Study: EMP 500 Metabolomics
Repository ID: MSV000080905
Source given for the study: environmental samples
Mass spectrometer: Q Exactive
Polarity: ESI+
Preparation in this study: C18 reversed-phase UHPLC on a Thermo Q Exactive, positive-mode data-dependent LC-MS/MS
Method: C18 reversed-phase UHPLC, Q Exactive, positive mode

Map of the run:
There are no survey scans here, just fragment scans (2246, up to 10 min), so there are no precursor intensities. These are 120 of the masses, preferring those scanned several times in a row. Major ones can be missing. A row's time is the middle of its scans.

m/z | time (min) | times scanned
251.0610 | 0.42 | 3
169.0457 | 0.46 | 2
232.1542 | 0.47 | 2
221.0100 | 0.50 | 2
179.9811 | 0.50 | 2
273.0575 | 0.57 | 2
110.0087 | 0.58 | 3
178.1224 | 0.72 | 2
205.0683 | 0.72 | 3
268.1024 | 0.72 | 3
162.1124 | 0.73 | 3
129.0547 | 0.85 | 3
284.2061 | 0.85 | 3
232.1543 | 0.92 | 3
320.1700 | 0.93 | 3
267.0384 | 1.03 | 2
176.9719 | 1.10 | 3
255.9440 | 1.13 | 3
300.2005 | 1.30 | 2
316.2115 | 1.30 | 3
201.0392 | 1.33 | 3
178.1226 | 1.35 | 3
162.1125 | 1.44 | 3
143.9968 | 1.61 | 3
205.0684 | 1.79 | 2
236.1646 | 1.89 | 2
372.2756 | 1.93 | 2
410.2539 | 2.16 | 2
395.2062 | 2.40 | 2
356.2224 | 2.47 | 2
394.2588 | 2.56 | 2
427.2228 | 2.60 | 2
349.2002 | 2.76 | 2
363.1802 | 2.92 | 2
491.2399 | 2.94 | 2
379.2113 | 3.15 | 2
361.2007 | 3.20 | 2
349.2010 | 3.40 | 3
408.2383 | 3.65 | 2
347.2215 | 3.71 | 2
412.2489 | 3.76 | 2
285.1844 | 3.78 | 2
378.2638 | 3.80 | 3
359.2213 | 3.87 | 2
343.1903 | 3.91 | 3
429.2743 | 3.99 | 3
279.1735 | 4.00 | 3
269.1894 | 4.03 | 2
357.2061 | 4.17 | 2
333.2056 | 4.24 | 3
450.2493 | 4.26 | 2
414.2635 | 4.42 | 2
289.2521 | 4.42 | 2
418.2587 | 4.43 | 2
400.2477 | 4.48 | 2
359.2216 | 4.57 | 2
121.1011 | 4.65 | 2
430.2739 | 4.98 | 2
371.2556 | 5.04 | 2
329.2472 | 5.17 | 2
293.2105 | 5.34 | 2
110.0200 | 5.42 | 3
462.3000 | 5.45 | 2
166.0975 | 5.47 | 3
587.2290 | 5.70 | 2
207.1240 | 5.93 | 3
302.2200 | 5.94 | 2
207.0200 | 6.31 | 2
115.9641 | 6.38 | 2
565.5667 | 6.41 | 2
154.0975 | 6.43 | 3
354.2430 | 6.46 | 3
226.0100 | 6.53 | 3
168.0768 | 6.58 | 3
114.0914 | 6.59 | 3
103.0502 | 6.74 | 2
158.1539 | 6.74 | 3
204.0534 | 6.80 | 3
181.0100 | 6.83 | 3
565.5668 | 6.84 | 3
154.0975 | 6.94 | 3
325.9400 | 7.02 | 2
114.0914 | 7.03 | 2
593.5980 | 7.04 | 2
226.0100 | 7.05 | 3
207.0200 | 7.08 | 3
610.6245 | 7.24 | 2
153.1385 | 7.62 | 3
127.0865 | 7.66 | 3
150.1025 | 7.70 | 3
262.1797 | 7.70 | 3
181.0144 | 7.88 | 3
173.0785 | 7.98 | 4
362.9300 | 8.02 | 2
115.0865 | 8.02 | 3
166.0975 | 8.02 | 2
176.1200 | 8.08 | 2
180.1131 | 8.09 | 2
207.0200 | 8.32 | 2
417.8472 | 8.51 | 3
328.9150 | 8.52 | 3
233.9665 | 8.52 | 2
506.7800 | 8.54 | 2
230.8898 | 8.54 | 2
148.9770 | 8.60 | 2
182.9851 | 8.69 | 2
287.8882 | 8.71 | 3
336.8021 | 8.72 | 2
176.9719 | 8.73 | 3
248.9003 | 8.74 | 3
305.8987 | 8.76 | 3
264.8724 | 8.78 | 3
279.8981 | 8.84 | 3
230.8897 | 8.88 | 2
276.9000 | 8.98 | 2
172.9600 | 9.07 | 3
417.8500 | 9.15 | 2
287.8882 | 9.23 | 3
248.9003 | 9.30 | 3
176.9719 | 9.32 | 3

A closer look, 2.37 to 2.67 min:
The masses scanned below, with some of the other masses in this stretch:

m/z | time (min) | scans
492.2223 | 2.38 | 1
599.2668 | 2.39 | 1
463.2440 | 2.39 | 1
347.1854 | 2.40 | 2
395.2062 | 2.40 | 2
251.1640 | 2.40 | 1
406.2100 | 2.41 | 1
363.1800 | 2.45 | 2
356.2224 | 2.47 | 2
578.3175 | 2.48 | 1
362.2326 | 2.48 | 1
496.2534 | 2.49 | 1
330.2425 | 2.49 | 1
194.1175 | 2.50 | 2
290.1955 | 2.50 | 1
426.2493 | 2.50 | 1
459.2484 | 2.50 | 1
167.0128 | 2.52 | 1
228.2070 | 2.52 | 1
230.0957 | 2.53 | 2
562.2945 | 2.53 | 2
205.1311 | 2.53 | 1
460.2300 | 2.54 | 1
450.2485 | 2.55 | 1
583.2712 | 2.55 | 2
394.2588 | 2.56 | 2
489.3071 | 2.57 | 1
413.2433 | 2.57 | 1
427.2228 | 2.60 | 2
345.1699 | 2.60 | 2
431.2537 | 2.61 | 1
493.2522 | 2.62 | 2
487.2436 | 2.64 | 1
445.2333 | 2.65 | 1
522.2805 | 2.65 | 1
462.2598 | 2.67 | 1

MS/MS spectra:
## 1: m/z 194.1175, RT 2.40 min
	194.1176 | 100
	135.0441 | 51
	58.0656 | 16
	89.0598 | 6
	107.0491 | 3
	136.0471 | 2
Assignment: Ion C11H16NO2+, likely [M]+ of C11H16NO2; structure open. Estimated probability 0.87.
Candidates for C11H16NO2 [M]+, with the chance of each:
(4-carboxyphenyl)methyl-trimethylazanium, C[N+](C)(C)Cc1ccc(C(=O)O)cc1 0.57
(3-carboxyphenyl)methyl-trimethylazanium, C[N+](C)(C)Cc1cccc(C(=O)O)c1 0.06
something else 0.37
Peak formulas, by exact mass:
194.1176 C11H16NO2+ (precursor)
135.0441 C8H7O2+ loss of C3H9N
107.0491 C7H7O+ loss of C4H9NO
58.0656 C3H8N+

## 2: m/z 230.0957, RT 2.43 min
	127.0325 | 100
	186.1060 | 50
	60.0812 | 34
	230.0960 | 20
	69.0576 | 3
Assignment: [M+H]+, C9H15N3O2S, C[N+](C)(C)C(Cc1c[nH]c(=S)[nH]1)C(=O)[O-], Ergothioneine [level 2].
Peak formulas, by exact mass:
230.0960 C9H16N3O2S+ (precursor)
186.1060 C8H16N3S+ loss of CO2
127.0325 C5H7N2S+
60.0812 C3H10N+ protonated trimethylamine

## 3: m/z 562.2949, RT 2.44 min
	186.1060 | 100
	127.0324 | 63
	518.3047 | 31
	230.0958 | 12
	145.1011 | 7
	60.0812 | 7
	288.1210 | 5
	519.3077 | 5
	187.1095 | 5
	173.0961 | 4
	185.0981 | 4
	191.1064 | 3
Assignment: Losses from the precursor: CO2 to 518.3047. Fragments with one fitting formula: 60.0812 C3H10N+.

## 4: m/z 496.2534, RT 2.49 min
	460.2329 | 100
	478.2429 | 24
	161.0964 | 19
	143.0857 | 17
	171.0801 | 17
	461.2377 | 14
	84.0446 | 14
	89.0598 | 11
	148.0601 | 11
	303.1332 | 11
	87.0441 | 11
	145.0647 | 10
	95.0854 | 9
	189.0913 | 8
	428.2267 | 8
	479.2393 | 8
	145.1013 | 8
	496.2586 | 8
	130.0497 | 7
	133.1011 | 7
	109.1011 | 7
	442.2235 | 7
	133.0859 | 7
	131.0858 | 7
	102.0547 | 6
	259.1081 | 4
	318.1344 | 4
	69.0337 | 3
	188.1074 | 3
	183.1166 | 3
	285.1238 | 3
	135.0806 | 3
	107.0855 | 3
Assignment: The ion is C25H38NO9+. Estimated probability 0.97.
Peak formulas, by exact mass:
496.2586 C25H38NO9+ (precursor)
478.2429 C25H36NO8+ loss of H2O
460.2329 C25H34NO7+ loss of 2 H2O
442.2235 C25H32NO6+ loss of 3 H2O
428.2267 C21H34NO8+ loss of C4H4O
189.0913 C12H13O2+
171.0801 C12H11O+
161.0964 C11H13O+
148.0601 C5H10NO4+
145.0647 C10H9O+
143.0857 C11H11+
133.1011 C10H13+
133.0859 C6H13O3+
130.0497 C5H8NO3+
109.1011 C8H13+
102.0547 C4H8NO2+
95.0854 C7H11+
89.0598 C4H9O2+
87.0441 C4H7O2+
84.0446 C4H6NO+

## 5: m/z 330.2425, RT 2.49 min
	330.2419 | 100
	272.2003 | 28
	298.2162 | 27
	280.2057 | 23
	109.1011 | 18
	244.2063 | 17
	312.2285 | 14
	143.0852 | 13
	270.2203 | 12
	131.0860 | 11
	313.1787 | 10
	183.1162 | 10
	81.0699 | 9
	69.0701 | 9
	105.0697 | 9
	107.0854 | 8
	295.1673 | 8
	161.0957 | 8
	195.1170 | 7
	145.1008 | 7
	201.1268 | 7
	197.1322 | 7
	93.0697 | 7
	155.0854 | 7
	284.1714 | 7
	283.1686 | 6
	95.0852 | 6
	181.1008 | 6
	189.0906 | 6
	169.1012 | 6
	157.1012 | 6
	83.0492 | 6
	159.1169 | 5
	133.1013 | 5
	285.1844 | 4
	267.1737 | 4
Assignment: The ion is C21H32NO2+. Estimated probability 0.98.
Peak formulas, by exact mass:
330.2419 C21H32NO2+ (precursor)
298.2162 C20H28NO+ loss of CH4O
285.1844 C19H25O2+ loss of C2H7N
280.2057 C20H26N+
272.2003 C18H26NO+ loss of C3H6O
267.1737 C19H23O+
244.2063 C17H26N+ loss of C4H6O2
201.1268 C14H17O+
197.1322 C15H17+
189.0906 C12H13O2+
183.1162 C14H15+
181.1008 C14H13+
169.1012 C13H13+
161.0957 C11H13O+
159.1169 C12H15+
157.1012 C12H13+
155.0854 C12H11+
143.0852 C11H11+
133.1013 C10H13+
109.1011 C8H13+
107.0854 C8H11+
105.0697 C8H9+
95.0852 C7H11+
93.0697 C7H9+
83.0492 C5H7O+
81.0699 C6H9+
69.0701 C5H9+

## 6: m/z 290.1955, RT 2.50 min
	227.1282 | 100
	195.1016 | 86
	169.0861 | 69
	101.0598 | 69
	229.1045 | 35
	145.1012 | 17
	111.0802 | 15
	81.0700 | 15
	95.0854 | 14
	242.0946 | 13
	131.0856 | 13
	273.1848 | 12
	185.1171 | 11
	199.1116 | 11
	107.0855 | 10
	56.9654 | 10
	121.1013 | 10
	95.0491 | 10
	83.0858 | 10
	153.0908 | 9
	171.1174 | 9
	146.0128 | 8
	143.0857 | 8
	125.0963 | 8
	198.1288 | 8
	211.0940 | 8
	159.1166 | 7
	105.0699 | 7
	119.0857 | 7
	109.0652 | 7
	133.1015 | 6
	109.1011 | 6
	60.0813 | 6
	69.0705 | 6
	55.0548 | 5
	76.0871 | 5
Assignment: Tentative composition C14H28NO5+. Estimated probability 0.59.
Peak formulas, by exact mass:
227.1282 C12H19O4+
195.1016 C11H15O3+
185.1171 C10H17O3+
171.1174 C13H15+
159.1166 C12H15+
153.0908 C9H13O2+
143.0857 C11H11+
133.1015 C10H13+
125.0963 C8H13O+
121.1013 C9H13+
119.0857 C9H11+
111.0802 C7H11O+
109.1011 C8H13+
109.0652 C7H9O+
107.0855 C8H11+
105.0699 C8H9+
101.0598 C5H9O2+
95.0854 C7H11+
95.0491 C6H7O+
83.0858 C6H11+
81.0700 C6H9+
69.0705 C5H9+
60.0813 C3H10N+
55.0548 C4H7+

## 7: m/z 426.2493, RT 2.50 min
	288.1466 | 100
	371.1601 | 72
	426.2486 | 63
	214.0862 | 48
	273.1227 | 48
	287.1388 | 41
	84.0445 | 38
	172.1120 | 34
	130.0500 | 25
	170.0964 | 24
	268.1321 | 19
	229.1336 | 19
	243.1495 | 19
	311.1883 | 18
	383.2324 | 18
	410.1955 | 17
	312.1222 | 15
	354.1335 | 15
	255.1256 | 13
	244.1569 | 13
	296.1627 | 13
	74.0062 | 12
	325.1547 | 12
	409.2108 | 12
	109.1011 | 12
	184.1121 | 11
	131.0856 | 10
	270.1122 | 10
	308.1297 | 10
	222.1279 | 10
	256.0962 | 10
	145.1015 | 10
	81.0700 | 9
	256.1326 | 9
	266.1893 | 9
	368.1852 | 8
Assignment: Tentative composition C22H36NO7+. This scan alone may not settle the call.

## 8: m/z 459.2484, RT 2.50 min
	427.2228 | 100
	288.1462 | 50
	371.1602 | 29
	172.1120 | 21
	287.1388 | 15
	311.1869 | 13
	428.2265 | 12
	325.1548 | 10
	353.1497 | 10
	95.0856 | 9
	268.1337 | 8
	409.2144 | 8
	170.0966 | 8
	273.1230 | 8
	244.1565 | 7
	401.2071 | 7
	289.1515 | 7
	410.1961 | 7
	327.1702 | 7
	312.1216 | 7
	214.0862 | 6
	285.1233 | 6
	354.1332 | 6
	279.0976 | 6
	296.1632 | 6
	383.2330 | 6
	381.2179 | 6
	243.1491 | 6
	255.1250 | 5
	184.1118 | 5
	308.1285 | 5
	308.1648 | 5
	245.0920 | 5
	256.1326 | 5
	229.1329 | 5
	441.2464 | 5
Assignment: Formula candidates: C25H35N2O6+, score 0.37. Losses from the precursor: CH4O to 427.2228. Fragments with one fitting formula: 172.1120 C12H14N+, 170.0966 C12H12N+, 95.0856 C7H11+.

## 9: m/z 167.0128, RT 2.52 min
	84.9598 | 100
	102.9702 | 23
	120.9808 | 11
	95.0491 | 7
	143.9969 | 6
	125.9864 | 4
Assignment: Reads as inorganic or metal-containing ion. Estimated probability 0.80.

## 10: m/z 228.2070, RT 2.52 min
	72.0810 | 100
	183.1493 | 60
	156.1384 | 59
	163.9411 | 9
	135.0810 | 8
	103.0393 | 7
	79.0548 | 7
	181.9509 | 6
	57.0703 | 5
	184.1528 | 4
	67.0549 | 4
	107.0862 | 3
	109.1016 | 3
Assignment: Tentative composition C12H26N3O+. Estimated probability 0.58.
Peak formulas, by exact mass:
183.1493 C10H19N2O+ loss of C2H7N
156.1384 C9H18NO+ loss of C3H8N2
79.0548 C6H7+
72.0810 C4H10N+
57.0703 C4H9+

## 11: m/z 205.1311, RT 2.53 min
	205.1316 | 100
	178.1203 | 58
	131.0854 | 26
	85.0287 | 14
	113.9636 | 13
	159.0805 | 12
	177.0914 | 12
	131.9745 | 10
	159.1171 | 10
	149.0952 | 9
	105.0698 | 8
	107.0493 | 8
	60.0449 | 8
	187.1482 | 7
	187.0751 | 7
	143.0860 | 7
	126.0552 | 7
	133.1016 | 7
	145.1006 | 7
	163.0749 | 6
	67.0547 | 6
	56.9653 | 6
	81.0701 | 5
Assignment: Tentative composition C10H18N2NaO+. This scan alone may not settle the call. Estimated probability 0.81.
Peak formulas, by exact mass:
205.1316 C10H18N2NaO+ (precursor)
178.1203 C9H17NNaO+ loss of HCN
149.0952 C10H13O+
133.1016 C10H13+
107.0493 C7H7O+
105.0698 C8H9+
81.0701 C6H9+
67.0547 C5H7+
60.0449 C2H6NO+

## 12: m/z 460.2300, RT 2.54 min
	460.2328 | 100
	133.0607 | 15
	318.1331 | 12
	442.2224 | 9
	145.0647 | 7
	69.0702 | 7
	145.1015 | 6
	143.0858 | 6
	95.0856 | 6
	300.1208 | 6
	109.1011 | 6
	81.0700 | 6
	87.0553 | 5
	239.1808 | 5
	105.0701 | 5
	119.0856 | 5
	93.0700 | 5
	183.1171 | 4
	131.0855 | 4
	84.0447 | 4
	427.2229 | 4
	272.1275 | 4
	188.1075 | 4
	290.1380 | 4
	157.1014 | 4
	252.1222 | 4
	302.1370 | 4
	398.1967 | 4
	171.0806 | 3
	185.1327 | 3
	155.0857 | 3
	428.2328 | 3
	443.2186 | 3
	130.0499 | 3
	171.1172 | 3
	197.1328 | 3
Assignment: Tentative composition C25H34NO7+. This scan alone may not settle the call. Estimated probability 0.72.
Peak formulas, by exact mass:
460.2328 C25H34NO7+ (precursor)
442.2224 C25H32NO6+ loss of H2O
398.1967 C23H28NO5+ loss of C2H6O2
318.1331 C17H20NO5+
302.1370 C14H22O7+•
300.1208 C14H20O7+•
290.1380 C16H20NO4+
272.1275 C16H18NO3+
252.1222 C13H18NO4+
197.1328 C15H17+
188.1075 C12H14NO+
185.1327 C14H17+
183.1171 C14H15+
171.1172 C13H15+
171.0806 C12H11O+
157.1014 C12H13+
155.0857 C12H11+
145.0647 C10H9O+
143.0858 C11H11+
130.0499 C5H8NO3+
119.0856 C9H11+
109.1011 C8H13+
105.0701 C8H9+
95.0856 C7H11+
93.0700 C7H9+
84.0447 C4H6NO+
81.0700 C6H9+
69.0702 C5H9+

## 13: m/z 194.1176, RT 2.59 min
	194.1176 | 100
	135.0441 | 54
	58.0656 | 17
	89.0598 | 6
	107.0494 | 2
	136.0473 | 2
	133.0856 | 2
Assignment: Ion C11H16NO2+, likely [M]+ of C11H16NO2; structure open. Estimated probability 0.88.
Candidates for C11H16NO2 [M]+, with the chance of each:
(4-carboxyphenyl)methyl-trimethylazanium, C[N+](C)(C)Cc1ccc(C(=O)O)cc1 0.57
(3-carboxyphenyl)methyl-trimethylazanium, C[N+](C)(C)Cc1cccc(C(=O)O)c1 0.06
something else 0.37
Peak formulas, by exact mass:
194.1176 C11H16NO2+ (precursor)
135.0441 C8H7O2+ loss of C3H9N
107.0494 C7H7O+ loss of C4H9NO
58.0656 C3H8N+

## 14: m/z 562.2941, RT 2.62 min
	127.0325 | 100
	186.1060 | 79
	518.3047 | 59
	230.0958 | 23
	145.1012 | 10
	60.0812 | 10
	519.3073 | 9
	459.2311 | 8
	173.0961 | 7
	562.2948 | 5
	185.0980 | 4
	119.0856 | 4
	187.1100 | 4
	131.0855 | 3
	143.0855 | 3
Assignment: Formula candidates: C29H44N3O6S+, score 0.26. Losses from the precursor: CO2 to 518.3047. Fragments with one fitting formula: 60.0812 C3H10N+.

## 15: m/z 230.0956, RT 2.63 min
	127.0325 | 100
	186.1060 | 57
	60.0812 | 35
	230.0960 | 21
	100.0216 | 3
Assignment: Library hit: Ergothioneine; C9H15N3O2S; [M+H]+; C[N+](C)(C)C(Cc1c[nH]c(=S)[nH]1)C(=O)[O-].
Peak formulas, by exact mass:
230.0960 C9H16N3O2S+ (precursor)
186.1060 C8H16N3S+ loss of CO2
127.0325 C5H7N2S+
100.0216 C4H6NS+
60.0812 C3H10N+ protonated trimethylamine

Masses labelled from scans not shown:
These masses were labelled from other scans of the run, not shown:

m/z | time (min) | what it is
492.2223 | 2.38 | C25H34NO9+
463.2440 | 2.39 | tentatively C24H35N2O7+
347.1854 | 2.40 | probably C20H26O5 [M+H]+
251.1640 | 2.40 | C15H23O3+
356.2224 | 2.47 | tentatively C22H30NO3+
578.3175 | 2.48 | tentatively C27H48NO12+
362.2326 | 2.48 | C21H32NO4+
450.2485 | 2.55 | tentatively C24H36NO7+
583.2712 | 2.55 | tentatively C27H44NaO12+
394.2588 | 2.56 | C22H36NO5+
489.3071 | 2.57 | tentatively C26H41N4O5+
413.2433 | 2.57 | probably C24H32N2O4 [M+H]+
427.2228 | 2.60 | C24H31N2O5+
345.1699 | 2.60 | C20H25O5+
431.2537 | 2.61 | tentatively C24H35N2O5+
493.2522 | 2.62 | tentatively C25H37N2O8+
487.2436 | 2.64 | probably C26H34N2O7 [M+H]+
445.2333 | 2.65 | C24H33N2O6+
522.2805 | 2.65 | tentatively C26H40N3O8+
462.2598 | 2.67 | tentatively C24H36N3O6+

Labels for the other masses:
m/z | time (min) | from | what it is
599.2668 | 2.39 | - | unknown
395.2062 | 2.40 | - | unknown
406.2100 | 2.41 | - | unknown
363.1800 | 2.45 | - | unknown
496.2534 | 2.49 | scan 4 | C25H38NO9+
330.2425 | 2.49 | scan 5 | C21H32NO2+
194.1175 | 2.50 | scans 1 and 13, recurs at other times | probably C11H16NO2 [M]+ (perhaps background, or a peak's tail)
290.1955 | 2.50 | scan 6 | tentatively C14H28NO5+
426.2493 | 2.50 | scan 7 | tentatively C22H36NO7+
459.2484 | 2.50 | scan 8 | unknown
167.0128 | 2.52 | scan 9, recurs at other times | probably an inorganic or metal-containing ion (perhaps background, or a peak's tail)
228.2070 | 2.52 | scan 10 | tentatively C12H26N3O+
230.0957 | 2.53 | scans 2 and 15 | putatively Ergothioneine, C9H15N3O2S [M+H]+
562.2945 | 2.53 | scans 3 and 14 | unknown
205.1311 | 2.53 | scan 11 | tentatively C10H18N2NaO+
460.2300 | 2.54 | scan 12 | tentatively C25H34NO7+